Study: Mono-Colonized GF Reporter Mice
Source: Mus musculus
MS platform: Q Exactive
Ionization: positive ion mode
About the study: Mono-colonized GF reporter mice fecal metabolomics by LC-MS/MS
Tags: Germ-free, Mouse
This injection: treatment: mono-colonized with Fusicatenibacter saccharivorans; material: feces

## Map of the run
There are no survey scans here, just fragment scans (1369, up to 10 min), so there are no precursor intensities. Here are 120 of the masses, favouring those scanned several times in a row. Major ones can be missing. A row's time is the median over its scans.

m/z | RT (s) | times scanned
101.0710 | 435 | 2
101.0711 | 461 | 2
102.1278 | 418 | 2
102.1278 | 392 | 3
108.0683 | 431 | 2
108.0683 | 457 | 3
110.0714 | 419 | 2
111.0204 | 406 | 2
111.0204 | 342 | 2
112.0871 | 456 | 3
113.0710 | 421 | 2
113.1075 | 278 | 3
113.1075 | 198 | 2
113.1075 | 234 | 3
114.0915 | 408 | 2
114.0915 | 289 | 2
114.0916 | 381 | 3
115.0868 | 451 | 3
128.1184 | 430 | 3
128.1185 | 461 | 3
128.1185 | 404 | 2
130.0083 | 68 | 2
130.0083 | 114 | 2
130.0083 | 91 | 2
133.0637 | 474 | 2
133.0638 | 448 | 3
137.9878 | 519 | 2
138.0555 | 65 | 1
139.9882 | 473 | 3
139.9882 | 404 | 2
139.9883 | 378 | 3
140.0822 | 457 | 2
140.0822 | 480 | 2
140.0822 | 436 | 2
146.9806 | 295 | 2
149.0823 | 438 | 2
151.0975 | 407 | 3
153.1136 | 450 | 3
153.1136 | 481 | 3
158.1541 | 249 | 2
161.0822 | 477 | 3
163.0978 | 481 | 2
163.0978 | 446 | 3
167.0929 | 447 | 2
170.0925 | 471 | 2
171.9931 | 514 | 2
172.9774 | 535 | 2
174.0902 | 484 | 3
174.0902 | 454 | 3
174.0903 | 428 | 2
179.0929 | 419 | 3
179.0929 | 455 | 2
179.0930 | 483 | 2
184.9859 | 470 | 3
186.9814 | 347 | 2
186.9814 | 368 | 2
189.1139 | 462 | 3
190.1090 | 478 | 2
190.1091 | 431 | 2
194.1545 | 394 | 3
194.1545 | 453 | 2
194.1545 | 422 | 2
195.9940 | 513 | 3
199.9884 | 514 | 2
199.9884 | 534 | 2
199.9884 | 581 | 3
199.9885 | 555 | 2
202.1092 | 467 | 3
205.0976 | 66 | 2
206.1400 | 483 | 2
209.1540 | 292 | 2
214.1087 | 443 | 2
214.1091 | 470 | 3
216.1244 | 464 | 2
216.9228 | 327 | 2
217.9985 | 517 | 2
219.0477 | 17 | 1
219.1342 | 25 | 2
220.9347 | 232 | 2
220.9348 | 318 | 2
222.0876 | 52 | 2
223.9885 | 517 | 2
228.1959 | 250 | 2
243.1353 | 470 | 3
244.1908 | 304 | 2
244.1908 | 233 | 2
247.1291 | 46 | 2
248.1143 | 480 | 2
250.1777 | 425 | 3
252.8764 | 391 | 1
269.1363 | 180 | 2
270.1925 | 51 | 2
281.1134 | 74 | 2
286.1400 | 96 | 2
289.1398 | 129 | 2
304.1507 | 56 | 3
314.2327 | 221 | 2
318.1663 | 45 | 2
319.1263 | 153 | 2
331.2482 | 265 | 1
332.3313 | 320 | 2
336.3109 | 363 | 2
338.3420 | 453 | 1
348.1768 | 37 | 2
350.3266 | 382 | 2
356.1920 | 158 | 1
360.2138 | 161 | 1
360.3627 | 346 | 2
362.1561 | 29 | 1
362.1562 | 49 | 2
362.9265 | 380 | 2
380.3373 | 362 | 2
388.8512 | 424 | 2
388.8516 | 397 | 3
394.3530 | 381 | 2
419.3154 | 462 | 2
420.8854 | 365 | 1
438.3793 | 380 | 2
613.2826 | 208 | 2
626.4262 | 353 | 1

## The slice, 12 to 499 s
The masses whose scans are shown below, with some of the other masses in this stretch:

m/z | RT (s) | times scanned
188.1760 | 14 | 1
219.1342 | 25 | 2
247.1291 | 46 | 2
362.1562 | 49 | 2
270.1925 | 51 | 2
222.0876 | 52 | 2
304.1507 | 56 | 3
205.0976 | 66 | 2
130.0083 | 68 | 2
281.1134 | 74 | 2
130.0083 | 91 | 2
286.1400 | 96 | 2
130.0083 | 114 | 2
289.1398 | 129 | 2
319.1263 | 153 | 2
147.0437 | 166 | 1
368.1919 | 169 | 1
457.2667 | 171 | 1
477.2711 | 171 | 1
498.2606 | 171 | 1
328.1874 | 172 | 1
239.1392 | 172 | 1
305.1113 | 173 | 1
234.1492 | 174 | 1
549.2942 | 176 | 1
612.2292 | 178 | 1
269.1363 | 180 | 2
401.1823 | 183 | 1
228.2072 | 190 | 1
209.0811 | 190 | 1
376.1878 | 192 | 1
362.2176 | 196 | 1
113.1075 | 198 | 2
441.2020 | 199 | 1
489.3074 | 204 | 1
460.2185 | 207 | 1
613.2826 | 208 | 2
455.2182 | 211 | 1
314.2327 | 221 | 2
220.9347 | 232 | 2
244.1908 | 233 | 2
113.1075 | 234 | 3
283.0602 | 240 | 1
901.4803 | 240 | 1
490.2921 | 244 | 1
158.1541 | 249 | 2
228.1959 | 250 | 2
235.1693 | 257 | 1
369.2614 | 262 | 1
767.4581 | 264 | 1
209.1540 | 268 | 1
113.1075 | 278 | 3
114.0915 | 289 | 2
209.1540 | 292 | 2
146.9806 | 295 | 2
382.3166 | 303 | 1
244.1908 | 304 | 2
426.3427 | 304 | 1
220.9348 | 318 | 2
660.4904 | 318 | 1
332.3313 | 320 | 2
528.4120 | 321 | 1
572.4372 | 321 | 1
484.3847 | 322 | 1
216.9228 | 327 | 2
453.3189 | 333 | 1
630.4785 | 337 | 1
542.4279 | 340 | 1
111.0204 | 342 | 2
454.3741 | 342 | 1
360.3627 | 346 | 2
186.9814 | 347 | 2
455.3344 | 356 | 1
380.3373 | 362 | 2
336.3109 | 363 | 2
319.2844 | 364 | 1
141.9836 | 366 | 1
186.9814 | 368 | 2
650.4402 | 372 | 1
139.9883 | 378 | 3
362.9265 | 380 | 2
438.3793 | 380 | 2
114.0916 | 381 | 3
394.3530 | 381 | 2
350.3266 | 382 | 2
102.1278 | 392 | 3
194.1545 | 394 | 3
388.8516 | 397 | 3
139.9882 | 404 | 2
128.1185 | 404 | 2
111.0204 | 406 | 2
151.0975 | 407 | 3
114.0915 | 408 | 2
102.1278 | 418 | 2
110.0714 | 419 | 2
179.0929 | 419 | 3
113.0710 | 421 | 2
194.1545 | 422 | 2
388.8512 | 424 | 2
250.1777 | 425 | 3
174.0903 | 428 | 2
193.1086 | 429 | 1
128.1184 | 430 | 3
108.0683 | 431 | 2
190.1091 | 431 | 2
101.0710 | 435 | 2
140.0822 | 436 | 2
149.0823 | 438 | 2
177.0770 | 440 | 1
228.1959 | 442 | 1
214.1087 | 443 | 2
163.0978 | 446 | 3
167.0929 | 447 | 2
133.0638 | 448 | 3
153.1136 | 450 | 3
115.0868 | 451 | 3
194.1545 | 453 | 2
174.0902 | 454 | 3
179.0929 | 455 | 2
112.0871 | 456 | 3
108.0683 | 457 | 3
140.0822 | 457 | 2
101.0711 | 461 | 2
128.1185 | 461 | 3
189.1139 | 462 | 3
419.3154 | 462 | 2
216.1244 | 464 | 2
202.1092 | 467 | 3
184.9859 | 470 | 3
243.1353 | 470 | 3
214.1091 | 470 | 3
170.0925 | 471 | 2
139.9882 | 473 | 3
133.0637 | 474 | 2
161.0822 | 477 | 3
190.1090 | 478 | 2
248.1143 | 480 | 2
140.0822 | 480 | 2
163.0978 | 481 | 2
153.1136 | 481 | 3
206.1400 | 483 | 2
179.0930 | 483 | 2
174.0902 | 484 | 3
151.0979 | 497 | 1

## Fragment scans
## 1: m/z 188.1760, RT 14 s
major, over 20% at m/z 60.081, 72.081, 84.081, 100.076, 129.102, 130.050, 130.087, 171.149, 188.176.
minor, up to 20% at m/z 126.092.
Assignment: [M+H]+ of C9H21N3O. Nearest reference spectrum N1-Acetylspermidine, CC(=O)NCCCNCCCCN; the fit is partial, so an isomer is as likely.
Peak formulas, by exact mass:
60.081: C3H10N+ loss of C6H12N2O
72.081: C4H10N+ loss of C5H12N2O
84.081: C5H10N+ loss of C4H12N2O
100.076: C5H10NO+ loss of C4H12N2
129.102: C6H13N2O+ loss of C3H9N
171.149: C9H19N2O+ loss of NH3
188.176: C9H22N3O+ (precursor)

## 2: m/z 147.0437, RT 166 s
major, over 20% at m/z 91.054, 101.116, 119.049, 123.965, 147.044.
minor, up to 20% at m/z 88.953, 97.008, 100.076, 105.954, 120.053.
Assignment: Ion formula C9H7O2+; adduct and structure open. Estimated probability 0.98.
Peak formulas, by exact mass:
91.054: C7H7+ loss of C2O2
119.049: C8H7O+ loss of CO
147.044: C9H7O2+ (precursor)

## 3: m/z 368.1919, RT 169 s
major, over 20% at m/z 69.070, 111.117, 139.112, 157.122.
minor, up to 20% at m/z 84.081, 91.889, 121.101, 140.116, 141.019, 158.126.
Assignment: Ion C15H30NO9+, likely [M+NH4]+ of C15H26O9; structure open. Estimated probability 0.97.
Peak formulas, by exact mass:
69.070: C5H9+
111.117: C8H15+
121.101: C9H13+
139.112: C9H15O+
141.019: C6H5O4+
157.122: C9H17O2+

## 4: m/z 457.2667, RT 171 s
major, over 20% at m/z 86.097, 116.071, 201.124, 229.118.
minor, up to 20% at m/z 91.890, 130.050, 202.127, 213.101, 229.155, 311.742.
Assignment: Ion C21H37N4O7+, likely [M+H]+ of C21H36N4O7; structure open. Estimated probability 0.97.
Peak formulas, by exact mass:
86.097: C5H12N+
116.071: C5H10NO2+
130.050: C5H8NO3+
201.124: C9H17N2O3+
229.118: C10H17N2O4+
229.155: C11H21N2O3+

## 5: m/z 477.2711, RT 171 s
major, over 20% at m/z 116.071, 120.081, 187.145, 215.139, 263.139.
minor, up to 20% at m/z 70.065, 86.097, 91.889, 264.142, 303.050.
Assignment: Ion C24H37N4O6+, likely [M+H]+ of C24H36N4O6; structure open. Estimated probability 0.97.
Peak formulas, by exact mass:
70.065: C4H8N+
86.097: C5H12N+
116.071: C5H10NO2+
120.081: C8H10N+
187.145: C9H19N2O2+
215.139: C10H19N2O3+
263.139: C14H19N2O3+
Possible structures for C24H36N4O6 [M+H]+ (probability):
CCC(C)C(NC(=O)C(N)C(C)O)C(=O)NC(Cc1ccccc1)C(=O)N1CCCC1C(=O)O (in silico) 0.19
CC(C)CC(NC(=O)C(N)C(C)O)C(=O)NC(Cc1ccccc1)C(=O)N1CCCC1C(=O)O (in silico) 0.03
something else 0.78

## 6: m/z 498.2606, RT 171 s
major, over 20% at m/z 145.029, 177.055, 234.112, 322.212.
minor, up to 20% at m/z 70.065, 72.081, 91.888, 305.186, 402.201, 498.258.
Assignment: Ion C27H36N3O6+, likely [M+H]+ of C27H35N3O6; structure open. Estimated probability 0.98.
Peak formulas, by exact mass:
70.065: C4H8N+
72.081: C4H10N+
145.029: C9H5O2+
177.055: C10H9O3+
234.112: C13H16NO3+
305.186: C17H25N2O3+ loss of C10H11NO3
322.212: C17H28N3O3+ loss of C10H8O3
402.201: C21H28N3O5+ loss of C6H8O
498.258: C27H36N3O6+ (precursor)
Possible structures for C27H35N3O6 [M+H]+ (probability):
COc1cc(C=CC(=O)NCCCN(CCCCN)C(=O)C=Cc2ccc(O)c(OC)c2)ccc1O 0.29
Di-feruloyl-spermidine, COc1cc(C=CC(=O)NCCCCNCCCNC(=O)C=Cc2ccc(O)c(OC)c2)ccc1O 0.17
COc1cc(C=CC(=O)NCCCCN(CCCN)C(=O)C=Cc2ccc(O)c(OC)c2)ccc1O 0.05
something else 0.49

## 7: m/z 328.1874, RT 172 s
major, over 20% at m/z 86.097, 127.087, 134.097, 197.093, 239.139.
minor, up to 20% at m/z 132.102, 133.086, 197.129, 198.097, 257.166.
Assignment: Fragments with one fitting formula: 134.097 C9H12N+, 133.086 C6H13O3+, 132.102 C6H14NO2+, 127.087 C6H11N2O+, 86.097 C5H12N+. Possible markers: 86.097 (leucine or isoleucine immonium). Candidate ion formulas, none certain: C15H26N3O5+, score 0.40.

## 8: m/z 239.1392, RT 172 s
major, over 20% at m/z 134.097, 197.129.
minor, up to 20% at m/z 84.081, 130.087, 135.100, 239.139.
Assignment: Tentative composition C12H19N2O3+. Estimated probability 0.72.
Peak formulas, by exact mass:
84.081: C5H10N+ loss of C7H9NO3
130.087: C6H12NO2+ loss of C6H7NO
134.097: C9H12N+ loss of C3H7NO3
197.129: C10H17N2O2+ loss of C2H2O
239.139: C12H19N2O3+ (precursor)

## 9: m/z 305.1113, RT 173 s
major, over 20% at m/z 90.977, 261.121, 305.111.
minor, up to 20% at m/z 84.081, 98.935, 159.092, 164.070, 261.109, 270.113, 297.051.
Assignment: Tentative composition C13H18N2NaO5+. Estimated probability 0.61.
Peak formulas, by exact mass:
84.081: C5H10N+
159.092: C10H11N2+ loss of C3H7NaO5
164.070: C9H10NO2+ loss of C4H8NNaO3
261.121: C12H18N2NaO3+ loss of CO2
305.111: C13H18N2NaO5+ (precursor)

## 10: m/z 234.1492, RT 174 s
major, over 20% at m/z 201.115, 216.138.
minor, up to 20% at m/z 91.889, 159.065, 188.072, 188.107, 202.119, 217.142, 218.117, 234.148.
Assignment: Ion formula C14H20NO2+; adduct and structure open. This scan alone may not settle the call. Estimated probability 0.97.
Peak formulas, by exact mass:
188.107: C12H14NO+ loss of C2H6O
201.115: C13H15NO+•
216.138: C14H18NO+ loss of H2O
218.117: C13H16NO2+ loss of CH4
234.148: C14H20NO2+ (precursor)

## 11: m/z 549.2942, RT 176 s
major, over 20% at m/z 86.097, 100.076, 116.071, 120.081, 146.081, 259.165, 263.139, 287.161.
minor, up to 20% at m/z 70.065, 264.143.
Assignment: Ion C27H41N4O8+, likely [M+H]+ of C27H40N4O8; structure open. Estimated probability 0.94.
Peak formulas, by exact mass:
70.065: C4H8N+
86.097: C5H12N+
100.076: C5H10NO+
116.071: C5H10NO2+
120.081: C8H10N+
146.081: C6H12NO3+
259.165: C12H23N2O4+
263.139: C14H19N2O3+
287.161: C13H23N2O5+

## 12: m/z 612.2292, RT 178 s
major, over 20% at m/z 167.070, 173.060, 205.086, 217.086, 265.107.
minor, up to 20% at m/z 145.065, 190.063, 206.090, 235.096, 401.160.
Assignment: Ion C28H38NO14+, likely [M+NH4]+ of C28H34O14; structure open. Estimated probability 0.98.
Peak formulas, by exact mass:
145.065: C10H9O+
167.070: C9H11O3+
173.060: C11H9O2+
190.063: C11H10O3+•
205.086: C12H13O3+
217.086: C13H13O3+
235.096: C13H15O4+
265.107: C14H17O5+
401.160: C22H25O7+
Possible structures for C28H34O14 [M+NH4]+ (probability):
COc1cc(C2OCC3C(c4cc(OC)c(OC5OC(C(=O)O)C(O)C(O)C5O)c(OC)c4)OCC23)cc(OC)c1O (in silico) 0.10
something else 0.90

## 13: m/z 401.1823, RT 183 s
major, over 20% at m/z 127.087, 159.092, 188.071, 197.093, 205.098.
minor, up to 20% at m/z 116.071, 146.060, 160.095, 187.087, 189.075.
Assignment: Ion C20H25N4O5+, likely [M+H]+ of C20H24N4O5; structure open. Estimated probability 0.94.
Peak formulas, by exact mass:
116.071: C5H10NO2+
127.087: C6H11N2O+
146.060: C9H8NO+
159.092: C10H11N2+
187.087: C11H11N2O+
188.071: C11H10NO2+
197.093: C9H13N2O3+
205.098: C11H13N2O2+ loss of C9H12N2O3
Possible structures for C20H24N4O5 [M+H]+ (probability):
CC(C)C1N=C(O)C(CC(=O)NC(Cc2c[nH]c3ccccc23)C(=O)O)N=C1O (in silico) 0.06
CC=C(NC(=O)C(C)NC(C)=O)C(=O)NC(Cc1c[nH]c2ccccc12)C(=O)O (in silico) 0.04
something else 0.90

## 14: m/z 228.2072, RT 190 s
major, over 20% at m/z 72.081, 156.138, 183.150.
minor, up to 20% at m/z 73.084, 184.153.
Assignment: Ion formula C12H26N3O+; adduct and structure open. Estimated probability 0.92.
Peak formulas, by exact mass:
72.081: C4H10N+ loss of C8H16N2O
156.138: C9H18NO+ loss of C3H8N2
183.150: C10H19N2O+ loss of C2H7N

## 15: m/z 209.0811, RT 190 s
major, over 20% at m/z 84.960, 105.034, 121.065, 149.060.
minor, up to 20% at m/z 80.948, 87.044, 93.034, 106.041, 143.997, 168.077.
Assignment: Ion formula C11H13O4+; adduct and structure open. Estimated probability 0.98.
Peak formulas, by exact mass:
87.044: C4H7O2+ loss of C7H6O2
93.034: C6H5O+ loss of C5H8O3
105.034: C7H5O+ loss of C4H8O3
106.041: C7H6O+•
121.065: C8H9O+ loss of C3H4O3
149.060: C9H9O2+ loss of C2H4O2

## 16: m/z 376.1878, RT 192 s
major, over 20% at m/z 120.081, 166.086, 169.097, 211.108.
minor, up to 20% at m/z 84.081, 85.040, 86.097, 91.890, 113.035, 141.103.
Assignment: Ion C19H26N3O5+, likely [M+H]+ of C19H25N3O5; structure open. Estimated probability 0.95.
Peak formulas, by exact mass:
84.081: C5H10N+
85.040: C3H5N2O+
86.097: C5H12N+
113.035: C4H5N2O2+
120.081: C8H10N+
141.103: C7H13N2O+
166.086: C9H12NO2+
169.097: C8H13N2O2+
211.108: C10H15N2O3+ loss of C9H11NO2
Possible structures for C19H25N3O5 [M+H]+ (probability):
CC(C)CC1NC(=O)C(CC(=O)NC(Cc2ccccc2)C(=O)O)NC1=O (in silico) 0.22
something else 0.78

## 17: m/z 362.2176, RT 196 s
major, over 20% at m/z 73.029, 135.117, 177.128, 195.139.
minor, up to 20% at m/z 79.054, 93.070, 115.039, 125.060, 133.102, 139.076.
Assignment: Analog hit: 2-[2-[(Z)-pent-2-enyl]-3-[3,4,5-trihydroxy-6-(hydroxymethyl)oxan-2-yl]oxycyclopentyl]acetic acid | CCC=CCC1C(CC(=O)O)CCC1OC1OC(CO)C(O)C(O)C1O | [M+NH4]+ | delta -30.0106 | -CH2O. So [M+NH4]+ of C17H28O7. Treat the relationship as a lead only.
Peak formulas, by exact mass:
79.054: C6H7+
93.070: C7H9+
115.039: C5H7O3+
125.060: C7H9O2+
133.102: C10H13+
135.117: C10H15+
139.076: C8H11O2+
177.128: C12H17O+
195.139: C12H19O2+ loss of C5H13NO5

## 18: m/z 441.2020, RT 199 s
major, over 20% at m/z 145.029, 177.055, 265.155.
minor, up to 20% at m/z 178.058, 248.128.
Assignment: Level 2: Diferuloyl putrescine | C24H28N2O6 | [M+H]+ | COc1cc(C=CC(=O)NCCCCNC(=O)C=Cc2ccc(O)c(OC)c2)ccc1O.
Peak formulas, by exact mass:
145.029: C9H5O2+
177.055: C10H9O3+ feruloyl acylium
248.128: C14H18NO3+ from *CCCCNC(=O)C=Cc1ccc(O)c(OC)c1
265.155: C14H21N2O3+ from *NCCCCNC(=O)C=Cc1ccc(O)c(OC)c1

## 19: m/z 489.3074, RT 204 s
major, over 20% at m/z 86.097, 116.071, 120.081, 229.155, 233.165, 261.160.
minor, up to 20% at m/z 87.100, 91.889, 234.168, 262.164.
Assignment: Ion C26H41N4O5+, likely [M+H]+ of C26H40N4O5; structure open. Estimated probability 0.97.
Peak formulas, by exact mass:
86.097: C5H12N+
116.071: C5H10NO2+
120.081: C8H10N+
229.155: C11H21N2O3+
233.165: C14H21N2O+
261.160: C15H21N2O2+
Possible structures for C26H40N4O5 [M+H]+ (probability):
CCC(C)C(N)C(=O)NC(Cc1ccccc1)C(=O)NC(C(=O)N1CCCC1C(=O)O)C(C)CC (in silico) 0.09
CCC(C)C(N)C(=O)NC(Cc1ccccc1)C(=O)NC(CC(C)C)C(=O)N1CCCC1C(=O)O (in silico) 0.03
CCC(C)C(NC(=O)C(Cc1ccccc1)NC(=O)C(N)CC(C)C)C(=O)N1CCCC1C(=O)O (in silico) 0.03
something else 0.85

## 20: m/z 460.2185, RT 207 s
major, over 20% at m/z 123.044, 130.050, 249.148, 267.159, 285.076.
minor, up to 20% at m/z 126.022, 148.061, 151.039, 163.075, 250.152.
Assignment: Ion formula C21H34NO10+; adduct and structure open. Estimated probability 0.98.
Peak formulas, by exact mass:
123.044: C7H7O2+
151.039: C8H7O3+
163.075: C10H11O2+
249.148: C15H21O3+
267.159: C15H23O4+ loss of C6H11NO6

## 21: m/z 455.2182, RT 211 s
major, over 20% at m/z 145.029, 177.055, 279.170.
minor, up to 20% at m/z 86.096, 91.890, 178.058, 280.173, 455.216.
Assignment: Ion C25H31N2O6+, likely [M+H]+ of C25H30N2O6; structure open. Estimated probability 0.98.
Peak formulas, by exact mass:
86.096: C5H12N+
145.029: C9H5O2+
177.055: C10H9O3+
279.170: C15H23N2O3+ loss of C10H8O3
455.216: C25H31N2O6+ (precursor)
Possible structures for C25H30N2O6 [M+H]+ (probability):
COc1cc(C=CC(=O)NCCCCCNC(=O)C=Cc2ccc(O)c(OC)c2)ccc1O (in silico) 0.21
something else 0.79

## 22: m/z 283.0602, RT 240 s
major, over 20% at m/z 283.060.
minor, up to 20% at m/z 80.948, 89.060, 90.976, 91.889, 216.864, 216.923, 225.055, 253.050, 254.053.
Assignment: Tentatively Pseudobaptigenin, O=c1c(-c2ccc3c(c2)OCO3)coc2cc(O)ccc12 or a related isomer (C16H10O5, [M+H]+). This scan alone may not settle the call. Estimated probability 0.51.
Peak formulas, by exact mass:
225.055: C14H9O3+ loss of C2H2O2
253.050: C15H9O4+ loss of CH2O
283.060: C16H11O5+ (precursor)
Possible structures for C16H10O5 [M+H]+ (probability):
Pseudobaptigenin, O=c1c(-c2ccc3c(c2)OCO3)coc2cc(O)ccc12 0.27
Dehydromaackiain, Oc1ccc2c(c1)OCc1c-2oc2cc3c(cc12)OCO3 0.06
2-(1,3-benzodioxol-5-yl)-3-hydroxychromen-4-one, O=c1c(O)c(-c2ccc3c(c2)OCO3)oc2ccccc12 0.03
something else 0.64

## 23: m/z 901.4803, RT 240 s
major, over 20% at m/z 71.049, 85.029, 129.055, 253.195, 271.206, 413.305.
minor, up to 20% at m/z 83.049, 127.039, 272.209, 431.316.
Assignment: Tentatively CC1OC(OC2C(OC3CCC4(C)C(=CCC5C4CCC4(C)C5CC5OC6(CCC(CO)CO6)C(C)C54)C3)OC(CO)C(OC3OC(CO)C(O)C(O)C3O)C2O)C(O)C(O)C1O or a related isomer (C45H72O18, [M+H]+). Estimated probability 0.52. Likely class: Steroids and steroid derivatives.
Peak formulas, by exact mass:
71.049: C4H7O+
83.049: C5H7O+
85.029: C4H5O2+
127.039: C6H7O3+
129.055: C6H9O3+
253.195: C19H25+
271.206: C19H27O+
413.305: C27H41O3+
431.316: C27H43O4+

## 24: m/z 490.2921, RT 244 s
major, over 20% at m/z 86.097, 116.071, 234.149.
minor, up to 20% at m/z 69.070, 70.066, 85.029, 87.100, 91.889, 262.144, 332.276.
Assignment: Ion C26H40N3O6+, likely [M+H]+ of C26H39N3O6; structure open. Estimated probability 0.84. Likely class: Carboxylic acids and derivatives.
Peak formulas, by exact mass:
69.070: C5H9+
70.066: C4H8N+
85.029: C4H5O2+
86.097: C5H12N+
116.071: C5H10NO2+
234.149: C14H20NO2+
262.144: C15H20NO3+

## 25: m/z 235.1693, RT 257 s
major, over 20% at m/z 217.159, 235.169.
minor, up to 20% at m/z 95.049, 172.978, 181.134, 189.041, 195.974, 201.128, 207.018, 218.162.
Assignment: Tentatively Valerenic acid, CC(=CC1CCC(C)C2CCC(C)=C12)C(=O)O or a related isomer (C15H22O2, [M+H]+). This scan alone may not settle the call. Estimated probability 0.54.
Peak formulas, by exact mass:
95.049: C6H7O+ loss of C9H16O
201.128: C14H17O+
217.159: C15H21O+ loss of H2O
235.169: C15H23O2+ (precursor)
Possible structures for C15H22O2 [M+H]+ (probability):
Valerenic acid, CC(=CC1CCC(C)C2CCC(C)=C12)C(=O)O 0.39
something else 0.61

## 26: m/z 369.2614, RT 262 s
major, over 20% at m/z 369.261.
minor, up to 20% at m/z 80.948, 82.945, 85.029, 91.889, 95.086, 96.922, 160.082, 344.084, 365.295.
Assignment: Fragments with one fitting formula: 95.086 C7H11+, 85.029 C4H5O2+.

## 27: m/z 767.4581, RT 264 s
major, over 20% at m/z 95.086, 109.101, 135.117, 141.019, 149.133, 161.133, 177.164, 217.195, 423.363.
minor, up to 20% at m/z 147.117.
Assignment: Likely Soyasaponin IV, CC1(C)CC(O)C2(C)CCC3(C)C(=CCC4C5(C)CCC(OC6OC(C(=O)O)C(O)C(O)C6OC6OCC(O)C(O)C6O)C(C)(CO)C5CCC43C)C2C1 or a close isomer (C41H66O13, [M+H]+). Estimated probability 0.87.
Peak formulas, by exact mass:
95.086: C7H11+
109.101: C8H13+
135.117: C10H15+
141.019: C6H5O4+
147.117: C11H15+
149.133: C11H17+
161.133: C12H17+
177.164: C13H21+
217.195: C16H25+
423.363: C30H47O+
Possible structures for C41H66O13 [M+H]+ (probability):
Soyasaponin IV, CC1(C)CC(O)C2(C)CCC3(C)C(=CCC4C5(C)CCC(OC6OC(C(=O)O)C(O)C(O)C6OC6OCC(O)C(O)C6O)C(C)(CO)C5CCC43C)C2C1 0.17
something else 0.83

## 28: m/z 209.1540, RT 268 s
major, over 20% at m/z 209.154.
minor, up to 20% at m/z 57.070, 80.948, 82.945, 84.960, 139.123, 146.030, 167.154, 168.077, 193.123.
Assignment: Ion formula C13H21O2+; adduct and structure open. This scan alone may not settle the call.

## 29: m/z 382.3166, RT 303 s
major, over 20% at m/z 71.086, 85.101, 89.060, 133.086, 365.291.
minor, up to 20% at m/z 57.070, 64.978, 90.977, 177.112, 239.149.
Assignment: Tentatively 3,6,9,12,15-Pentaoxatetracosan-1-ol, CCCCCCCCCOCCOCCOCCOCCOCCO or a related isomer (C19H40O6, [M+NH4]+). Estimated probability 0.51.
Peak formulas, by exact mass:
57.070: C4H9+
71.086: C5H11+
85.101: C6H13+
89.060: C4H9O2+
133.086: C6H13O3+
177.112: C8H17O4+
239.149: C10H23O6+ loss of C9H21N
365.291: C19H41O6+ loss of NH3
Possible structures for C19H40O6 [M+NH4]+ (probability):
3,6,9,12,15-Pentaoxatetracosan-1-ol, CCCCCCCCCOCCOCCOCCOCCOCCO 0.37
CCC(C)CCCCCOCCOCCOCCOCCOCCO 0.07
CCCCCCC(C)COCCOCCOCCOCCOCCO 0.07
CCCC(C)CCCCOCCOCCOCCOCCOCCO 0.05
CCCCCC(C)CCOCCOCCOCCOCCOCCO 0.05
something else 0.39

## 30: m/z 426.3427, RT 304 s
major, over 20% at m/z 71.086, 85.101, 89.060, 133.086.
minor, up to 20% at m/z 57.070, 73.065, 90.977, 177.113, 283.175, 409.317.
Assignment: Tentatively CCCCCCCCCOCCOCCOCCOCCOCCOCCO or a related isomer (C21H44O7, [M+NH4]+). Estimated probability 0.51.
Peak formulas, by exact mass:
57.070: C4H9+
71.086: C5H11+
73.065: C4H9O+
85.101: C6H13+
89.060: C4H9O2+
133.086: C6H13O3+
177.113: C8H17O4+
283.175: C12H27O7+ loss of C9H21N
409.317: C21H45O7+ loss of NH3
Possible structures for C21H44O7 [M+NH4]+ (probability):
CCCCCCCCCOCCOCCOCCOCCOCCOCCO 0.37
CC(C)CCCCCCOCCOCCOCCOCCOCCOCCO (in silico) 0.04
something else 0.59

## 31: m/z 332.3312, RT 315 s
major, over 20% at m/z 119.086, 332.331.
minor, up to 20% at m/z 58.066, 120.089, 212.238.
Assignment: Likely dodecyl-[(4-ethylphenyl)methyl]-dimethylazanium, CCCCCCCCCCCC[N+](C)(C)Cc1ccc(CC)cc1 or a close isomer (C23H42N, [M]+). Estimated probability 0.72. Likely class: Benzene and substituted derivatives.
Peak formulas, by exact mass:
58.066: C3H8N+
119.086: C9H11+
212.238: C14H30N+ loss of C9H12
332.331: C23H42N+ (precursor)

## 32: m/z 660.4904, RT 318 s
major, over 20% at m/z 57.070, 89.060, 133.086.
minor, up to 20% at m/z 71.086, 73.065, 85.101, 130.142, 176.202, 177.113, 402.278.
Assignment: Tentatively CCCCCCCCCCOCCOCCOCCOCCOCCOCCOCCOCCOCCOCCOCCO or a related isomer (C32H66O12, [M+NH4]+). Estimated probability 0.58. Likely class: Organooxygen compounds.
Peak formulas, by exact mass:
57.070: C4H9+
71.086: C5H11+
73.065: C4H9O+
85.101: C6H13+
89.060: C4H9O2+
133.086: C6H13O3+
177.113: C8H17O4+

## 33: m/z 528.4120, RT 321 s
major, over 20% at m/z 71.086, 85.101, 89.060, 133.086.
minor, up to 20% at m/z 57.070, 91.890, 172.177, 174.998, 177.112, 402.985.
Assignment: Tentatively CCCCCCCCCCOCCOCCOCCOCCOCCOCCOCCOCCO or a related isomer (C26H54O9, [M+NH4]+). Estimated probability 0.69. Likely class: Organooxygen compounds.
Peak formulas, by exact mass:
57.070: C4H9+
71.086: C5H11+
85.101: C6H13+
89.060: C4H9O2+
133.086: C6H13O3+
177.112: C8H17O4+

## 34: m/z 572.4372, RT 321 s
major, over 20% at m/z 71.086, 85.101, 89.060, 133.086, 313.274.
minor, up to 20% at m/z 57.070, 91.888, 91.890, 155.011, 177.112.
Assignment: Tentatively CCCCCCCCCCOCCOCCOCCOCCOCCOCCOCCOCCOCCO or a related isomer (C28H58O10, [M+NH4]+). Estimated probability 0.50. Likely class: Organooxygen compounds.
Peak formulas, by exact mass:
57.070: C4H9+
71.086: C5H11+
85.101: C6H13+
89.060: C4H9O2+
133.086: C6H13O3+
177.112: C8H17O4+
313.274: C19H37O3+

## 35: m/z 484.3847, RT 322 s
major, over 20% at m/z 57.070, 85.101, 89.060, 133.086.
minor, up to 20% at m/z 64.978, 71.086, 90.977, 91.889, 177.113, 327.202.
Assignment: Tentatively CCCCCCCCCCOCCOCCOCCOCCOCCOCCOCCO or a related isomer (C24H50O8, [M+NH4]+). Estimated probability 0.68. Likely class: Organooxygen compounds.
Peak formulas, by exact mass:
57.070: C4H9+
71.086: C5H11+
85.101: C6H13+
89.060: C4H9O2+
133.086: C6H13O3+
177.113: C8H17O4+
327.202: C14H31O8+ loss of C10H23N

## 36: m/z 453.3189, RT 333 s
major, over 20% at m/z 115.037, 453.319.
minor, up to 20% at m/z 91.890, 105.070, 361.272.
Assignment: Ion C24H46NaO6+, likely [M+Na]+ of C24H46O6; structure open. This scan alone may not settle the call. Estimated probability 0.77.
Peak formulas, by exact mass:
105.070: C8H9+
115.037: C3H8NaO3+
361.272: C21H38NaO3+ loss of C3H8O3
453.319: C24H46NaO6+ (precursor)

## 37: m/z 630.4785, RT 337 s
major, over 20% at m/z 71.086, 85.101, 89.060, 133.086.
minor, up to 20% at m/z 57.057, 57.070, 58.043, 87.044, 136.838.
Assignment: Tentatively CCCCCCCCCCCOCCOCCOCCOCCOCCOCCOCCOCCOCCOCCO or a related isomer (C31H64O11, [M+NH4]+). Estimated probability 0.59. Likely class: Organooxygen compounds.
Peak formulas, by exact mass:
57.070: C4H9+
71.086: C5H11+
85.101: C6H13+
87.044: C4H7O2+
89.060: C4H9O2+
133.086: C6H13O3+

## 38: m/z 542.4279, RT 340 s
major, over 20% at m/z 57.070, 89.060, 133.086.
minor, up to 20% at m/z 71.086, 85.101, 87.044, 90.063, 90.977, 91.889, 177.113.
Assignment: Tentatively CCCCCCCCCCCOCCOCCOCCOCCOCCOCCOCCOCCO or a related isomer (C27H56O9, [M+NH4]+). Estimated probability 0.57. Likely class: Organooxygen compounds.
Peak formulas, by exact mass:
57.070: C4H9+
71.086: C5H11+
85.101: C6H13+
87.044: C4H7O2+
89.060: C4H9O2+
133.086: C6H13O3+
177.113: C8H17O4+

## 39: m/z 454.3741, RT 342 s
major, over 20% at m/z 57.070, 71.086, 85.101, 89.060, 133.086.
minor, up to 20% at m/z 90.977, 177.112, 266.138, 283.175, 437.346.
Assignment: Tentatively CCCCCCCCCCCOCCOCCOCCOCCOCCOCCO or a related isomer (C23H48O7, [M+NH4]+). Estimated probability 0.64.
Peak formulas, by exact mass:
57.070: C4H9+
71.086: C5H11+
85.101: C6H13+
89.060: C4H9O2+
133.086: C6H13O3+
177.112: C8H17O4+
283.175: C12H27O7+ loss of C11H25N

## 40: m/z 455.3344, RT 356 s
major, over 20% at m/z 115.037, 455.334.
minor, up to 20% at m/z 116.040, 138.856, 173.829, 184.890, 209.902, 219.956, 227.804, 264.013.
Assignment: Tentative composition C24H48NaO6+. Estimated probability 0.70.
Peak formulas, by exact mass:
115.037: C3H8NaO3+
455.334: C24H48NaO6+ (precursor)

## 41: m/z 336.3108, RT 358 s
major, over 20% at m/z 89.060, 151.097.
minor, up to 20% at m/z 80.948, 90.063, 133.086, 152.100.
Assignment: Likely Triethylene Glycol Monododecyl Ether, CCCCCCCCCCCCOCCOCCOCCO or a close isomer (C18H38O4, [M+NH4]+). Estimated probability 0.78.
Peak formulas, by exact mass:
151.097: C6H15O4+ loss of C12H27N

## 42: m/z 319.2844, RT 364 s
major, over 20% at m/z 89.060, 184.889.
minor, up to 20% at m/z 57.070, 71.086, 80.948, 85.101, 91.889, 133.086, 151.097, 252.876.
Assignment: Appears at about the same time as scan 41, and the two masses fit one molecule, C18H38O4, as [M+NH4]+ there and [M+H]+ here. So this ion is probably C18H39O4+.

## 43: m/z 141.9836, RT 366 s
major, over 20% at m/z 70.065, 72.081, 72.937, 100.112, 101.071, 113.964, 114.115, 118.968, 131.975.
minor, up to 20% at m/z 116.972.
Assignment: Not annotated.

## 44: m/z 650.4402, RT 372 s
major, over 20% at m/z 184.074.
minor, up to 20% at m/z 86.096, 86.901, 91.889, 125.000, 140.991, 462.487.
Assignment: A weak lead: PC 25:1;O, C33H65NO9P, [M]+. Estimated probability 0.68.
Peak formulas, by exact mass:
86.096: C5H12N+
125.000: C2H6O4P+
184.074: C5H15NO4P+

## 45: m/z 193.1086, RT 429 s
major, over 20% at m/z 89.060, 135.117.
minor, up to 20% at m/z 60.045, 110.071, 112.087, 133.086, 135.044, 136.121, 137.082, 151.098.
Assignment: Losses from the precursor: C2H2O to 151.098. Fragments with one fitting formula: 137.082 C6H9N4+, 135.117 C10H15+, 133.086 C6H13O3+, 112.087 C5H10N3+, 110.071 C5H8N3+, 89.060 C4H9O2+, 60.045 C2H6NO+. Possible markers: 89.060 (polyethylene glycol unit).

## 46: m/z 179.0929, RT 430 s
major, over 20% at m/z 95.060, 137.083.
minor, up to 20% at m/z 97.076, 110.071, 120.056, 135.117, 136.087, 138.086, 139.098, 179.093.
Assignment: Ion C8H11N4O+, likely [M+H]+ of C8H10N4O; structure open. Estimated probability 0.83.
Peak formulas, by exact mass:
95.060: C5H7N2+ loss of C3H4N2O
97.076: C5H9N2+ loss of C3H2N2O
110.071: C5H8N3+ loss of C3H3NO
120.056: C6H6N3+ loss of C2H5NO
136.087: C7H10N3+ loss of HNCO
137.083: C6H9N4+ loss of C2H2O
179.093: C8H11N4O+ (precursor)

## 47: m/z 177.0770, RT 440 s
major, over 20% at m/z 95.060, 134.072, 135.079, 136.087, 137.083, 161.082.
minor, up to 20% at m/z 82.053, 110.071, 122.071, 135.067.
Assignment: Tentative composition C8H9N4O+. Estimated probability 0.85.
Peak formulas, by exact mass:
95.060: C5H7N2+ loss of C3H2N2O
110.071: C5H8N3+ loss of C3HNO
122.071: C6H8N3+ loss of C2HNO
134.072: C7H8N3+ loss of HNCO
135.067: C6H7N4+ loss of C2H2O
135.079: C7H9N3+•

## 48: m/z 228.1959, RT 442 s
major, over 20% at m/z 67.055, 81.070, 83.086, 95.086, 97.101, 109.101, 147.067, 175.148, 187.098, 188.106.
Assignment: Tentative composition C13H26NO2+. Estimated probability 0.88.
Peak formulas, by exact mass:
67.055: C5H7+ loss of C8H19NO2
81.070: C6H9+ loss of C7H17NO2
83.086: C6H11+ loss of C7H15NO2
95.086: C7H11+ loss of C6H15NO2
97.101: C7H13+ loss of C6H13NO2
109.101: C8H13+ loss of C5H13NO2
175.148: C13H19+ loss of 2 H2O + NH3

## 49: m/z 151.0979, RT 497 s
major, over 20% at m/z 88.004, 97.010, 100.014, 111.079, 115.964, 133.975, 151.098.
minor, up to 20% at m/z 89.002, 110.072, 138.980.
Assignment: Ion formula C7H11N4+; adduct and structure open. This scan alone may not settle the call. Much of the strong signal is not assigned to this ion.

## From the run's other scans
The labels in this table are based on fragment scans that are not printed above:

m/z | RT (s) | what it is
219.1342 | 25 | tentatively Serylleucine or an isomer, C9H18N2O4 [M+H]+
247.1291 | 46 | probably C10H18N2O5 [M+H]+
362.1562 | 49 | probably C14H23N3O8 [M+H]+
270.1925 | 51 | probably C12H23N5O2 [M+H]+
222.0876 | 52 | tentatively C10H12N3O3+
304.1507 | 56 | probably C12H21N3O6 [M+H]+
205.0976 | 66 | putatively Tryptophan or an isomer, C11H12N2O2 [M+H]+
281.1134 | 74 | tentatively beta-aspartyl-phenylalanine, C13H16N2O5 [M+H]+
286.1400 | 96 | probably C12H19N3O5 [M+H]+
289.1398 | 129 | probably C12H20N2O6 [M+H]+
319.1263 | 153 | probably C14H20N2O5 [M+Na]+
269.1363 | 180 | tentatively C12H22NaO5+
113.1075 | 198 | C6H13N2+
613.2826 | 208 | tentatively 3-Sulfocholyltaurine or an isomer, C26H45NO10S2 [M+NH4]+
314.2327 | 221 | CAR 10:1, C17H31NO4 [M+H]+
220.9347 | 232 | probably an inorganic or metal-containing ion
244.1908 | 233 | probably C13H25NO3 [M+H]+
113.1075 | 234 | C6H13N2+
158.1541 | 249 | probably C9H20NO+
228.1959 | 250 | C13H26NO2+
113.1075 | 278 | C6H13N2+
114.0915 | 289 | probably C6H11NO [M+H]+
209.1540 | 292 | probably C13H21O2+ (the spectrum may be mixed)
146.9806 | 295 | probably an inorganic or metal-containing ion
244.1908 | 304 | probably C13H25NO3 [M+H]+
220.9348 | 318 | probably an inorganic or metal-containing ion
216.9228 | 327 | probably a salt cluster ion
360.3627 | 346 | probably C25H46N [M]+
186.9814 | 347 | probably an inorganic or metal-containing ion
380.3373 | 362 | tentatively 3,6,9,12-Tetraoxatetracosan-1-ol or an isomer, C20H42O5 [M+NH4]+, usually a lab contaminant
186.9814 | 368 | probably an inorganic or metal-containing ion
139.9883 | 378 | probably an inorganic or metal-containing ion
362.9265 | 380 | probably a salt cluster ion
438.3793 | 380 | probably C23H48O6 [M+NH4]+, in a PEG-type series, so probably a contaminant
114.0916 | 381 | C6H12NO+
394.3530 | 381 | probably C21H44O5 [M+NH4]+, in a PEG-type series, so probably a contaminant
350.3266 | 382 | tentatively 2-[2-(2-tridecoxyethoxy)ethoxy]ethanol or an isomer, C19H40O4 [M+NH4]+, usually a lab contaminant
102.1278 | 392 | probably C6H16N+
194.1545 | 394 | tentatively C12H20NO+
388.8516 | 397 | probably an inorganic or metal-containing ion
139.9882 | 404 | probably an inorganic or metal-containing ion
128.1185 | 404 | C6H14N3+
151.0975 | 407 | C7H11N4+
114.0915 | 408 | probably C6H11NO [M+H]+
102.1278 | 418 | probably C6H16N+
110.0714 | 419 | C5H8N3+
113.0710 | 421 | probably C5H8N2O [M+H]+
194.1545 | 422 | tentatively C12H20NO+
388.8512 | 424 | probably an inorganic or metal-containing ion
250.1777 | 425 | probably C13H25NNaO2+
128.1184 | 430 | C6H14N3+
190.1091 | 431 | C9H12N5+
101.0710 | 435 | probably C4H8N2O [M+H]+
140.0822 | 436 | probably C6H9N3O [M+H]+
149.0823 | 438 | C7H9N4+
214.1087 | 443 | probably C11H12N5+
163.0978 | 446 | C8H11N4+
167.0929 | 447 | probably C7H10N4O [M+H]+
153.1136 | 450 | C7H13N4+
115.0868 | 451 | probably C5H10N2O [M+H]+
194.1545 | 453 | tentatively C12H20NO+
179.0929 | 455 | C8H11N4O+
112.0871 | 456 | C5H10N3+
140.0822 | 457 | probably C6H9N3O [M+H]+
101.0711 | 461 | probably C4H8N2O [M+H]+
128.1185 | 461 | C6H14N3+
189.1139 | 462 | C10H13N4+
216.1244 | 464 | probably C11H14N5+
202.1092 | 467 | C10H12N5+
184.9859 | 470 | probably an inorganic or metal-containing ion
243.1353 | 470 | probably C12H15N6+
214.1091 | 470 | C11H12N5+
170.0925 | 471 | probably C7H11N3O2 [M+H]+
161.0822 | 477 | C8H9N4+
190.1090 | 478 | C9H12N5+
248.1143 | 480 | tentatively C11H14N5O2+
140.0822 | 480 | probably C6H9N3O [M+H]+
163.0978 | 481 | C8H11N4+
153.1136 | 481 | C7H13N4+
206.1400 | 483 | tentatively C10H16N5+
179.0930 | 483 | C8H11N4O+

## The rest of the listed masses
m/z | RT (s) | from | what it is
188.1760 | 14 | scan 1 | tentatively N1-Acetylspermidine or an isomer, C9H21N3O [M+H]+
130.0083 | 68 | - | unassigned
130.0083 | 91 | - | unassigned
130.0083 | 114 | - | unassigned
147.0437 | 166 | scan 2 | C9H7O2+
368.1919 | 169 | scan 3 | probably C15H26O9 [M+NH4]+
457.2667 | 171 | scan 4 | probably C21H36N4O7 [M+H]+
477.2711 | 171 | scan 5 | probably C24H36N4O6 [M+H]+
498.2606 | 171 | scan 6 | probably C27H35N3O6 [M+H]+
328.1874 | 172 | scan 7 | unassigned
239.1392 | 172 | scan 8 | tentatively C12H19N2O3+
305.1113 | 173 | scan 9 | tentatively C13H18N2NaO5+
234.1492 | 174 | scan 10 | probably C14H20NO2+
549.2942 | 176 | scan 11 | probably C27H40N4O8 [M+H]+
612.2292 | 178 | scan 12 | probably C28H34O14 [M+NH4]+
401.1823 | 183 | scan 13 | probably C20H24N4O5 [M+H]+
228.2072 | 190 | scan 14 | C12H26N3O+
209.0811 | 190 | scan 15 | C11H13O4+
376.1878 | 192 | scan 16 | probably C19H25N3O5 [M+H]+
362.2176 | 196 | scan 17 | probably C17H28O7 [M+NH4]+
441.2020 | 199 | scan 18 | putatively Diferuloyl putrescine, C24H28N2O6 [M+H]+
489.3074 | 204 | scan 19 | probably C26H40N4O5 [M+H]+
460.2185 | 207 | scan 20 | C21H34NO10+
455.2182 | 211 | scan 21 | probably C25H30N2O6 [M+H]+
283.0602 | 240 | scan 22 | tentatively Pseudobaptigenin or an isomer, C16H10O5 [M+H]+
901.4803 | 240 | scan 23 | tentatively CC1OC(OC2C(OC3CCC4(C)C(=CCC5C4CCC4(C)C5CC5OC6(CCC(CO)CO6)C(C)C54)C3)OC(CO)C(OC3OC(CO)C(O)C(O)C3O)C2O)C(O)C(O)C1O or an isomer, C45H72O18 [M+H]+
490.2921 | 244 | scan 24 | probably C26H39N3O6 [M+H]+
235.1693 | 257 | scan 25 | tentatively Valerenic acid or an isomer, C15H22O2 [M+H]+
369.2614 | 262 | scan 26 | unassigned
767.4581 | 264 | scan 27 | likely Soyasaponin IV or an isomer, C41H66O13 [M+H]+
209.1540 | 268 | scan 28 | probably C13H21O2+
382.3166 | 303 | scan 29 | tentatively 3,6,9,12,15-Pentaoxatetracosan-1-ol or an isomer, C19H40O6 [M+NH4]+, usually a lab contaminant
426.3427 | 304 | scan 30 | tentatively CCCCCCCCCOCCOCCOCCOCCOCCOCCO or an isomer, C21H44O7 [M+NH4]+, usually a lab contaminant
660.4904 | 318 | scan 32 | tentatively CCCCCCCCCCOCCOCCOCCOCCOCCOCCOCCOCCOCCOCCOCCO or an isomer, C32H66O12 [M+NH4]+, usually a lab contaminant
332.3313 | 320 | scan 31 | likely dodecyl-[(4-ethylphenyl)methyl]-dimethylazanium or an isomer, C23H42N [M]+, usually a lab contaminant
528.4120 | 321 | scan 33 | tentatively CCCCCCCCCCOCCOCCOCCOCCOCCOCCOCCOCCO or an isomer, C26H54O9 [M+NH4]+, usually a lab contaminant
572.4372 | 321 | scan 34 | tentatively CCCCCCCCCCOCCOCCOCCOCCOCCOCCOCCOCCOCCO or an isomer, C28H58O10 [M+NH4]+, usually a lab contaminant
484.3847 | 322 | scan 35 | tentatively CCCCCCCCCCOCCOCCOCCOCCOCCOCCOCCO or an isomer, C24H50O8 [M+NH4]+, usually a lab contaminant
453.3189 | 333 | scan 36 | probably C24H46O6 [M+Na]+
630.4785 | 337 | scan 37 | tentatively CCCCCCCCCCCOCCOCCOCCOCCOCCOCCOCCOCCOCCOCCO or an isomer, C31H64O11 [M+NH4]+, usually a lab contaminant
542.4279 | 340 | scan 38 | tentatively CCCCCCCCCCCOCCOCCOCCOCCOCCOCCOCCOCCO or an isomer, C27H56O9 [M+NH4]+, usually a lab contaminant
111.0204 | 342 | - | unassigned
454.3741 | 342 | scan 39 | tentatively CCCCCCCCCCCOCCOCCOCCOCCOCCOCCO or an isomer, C23H48O7 [M+NH4]+, usually a lab contaminant
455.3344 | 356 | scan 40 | tentatively C24H48NaO6+
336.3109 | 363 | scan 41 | likely Triethylene Glycol Monododecyl Ether or an isomer, C18H38O4 [M+NH4]+, usually a lab contaminant
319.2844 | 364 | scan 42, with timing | probably [M+H]+ of the molecule that gives 336.3109 (likely Triethylene Glycol Monododecyl Ether or an isomer), usually a lab contaminant
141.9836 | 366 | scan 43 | unassigned
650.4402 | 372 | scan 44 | tentatively PC 25:1;O, C33H65NO9P [M]+
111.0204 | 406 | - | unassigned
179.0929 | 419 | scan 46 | probably C8H10N4O [M+H]+
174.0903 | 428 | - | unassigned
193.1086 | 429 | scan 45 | unassigned
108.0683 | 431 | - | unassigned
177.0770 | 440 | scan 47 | tentatively C8H9N4O+
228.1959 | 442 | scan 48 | tentatively C13H26NO2+
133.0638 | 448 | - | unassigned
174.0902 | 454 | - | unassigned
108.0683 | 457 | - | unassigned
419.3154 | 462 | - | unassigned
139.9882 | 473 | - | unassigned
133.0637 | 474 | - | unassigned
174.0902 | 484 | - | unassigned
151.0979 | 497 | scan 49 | probably C7H11N4+ (the spectrum may be mixed)

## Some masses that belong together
- At 363 s, 2 masses probably come from one molecule, likely Triethylene Glycol Monododecyl Ether or an isomer (C18H38O4), usually a lab contaminant: 336.3109 [M+NH4]+ and 319.2844 [M+H]+.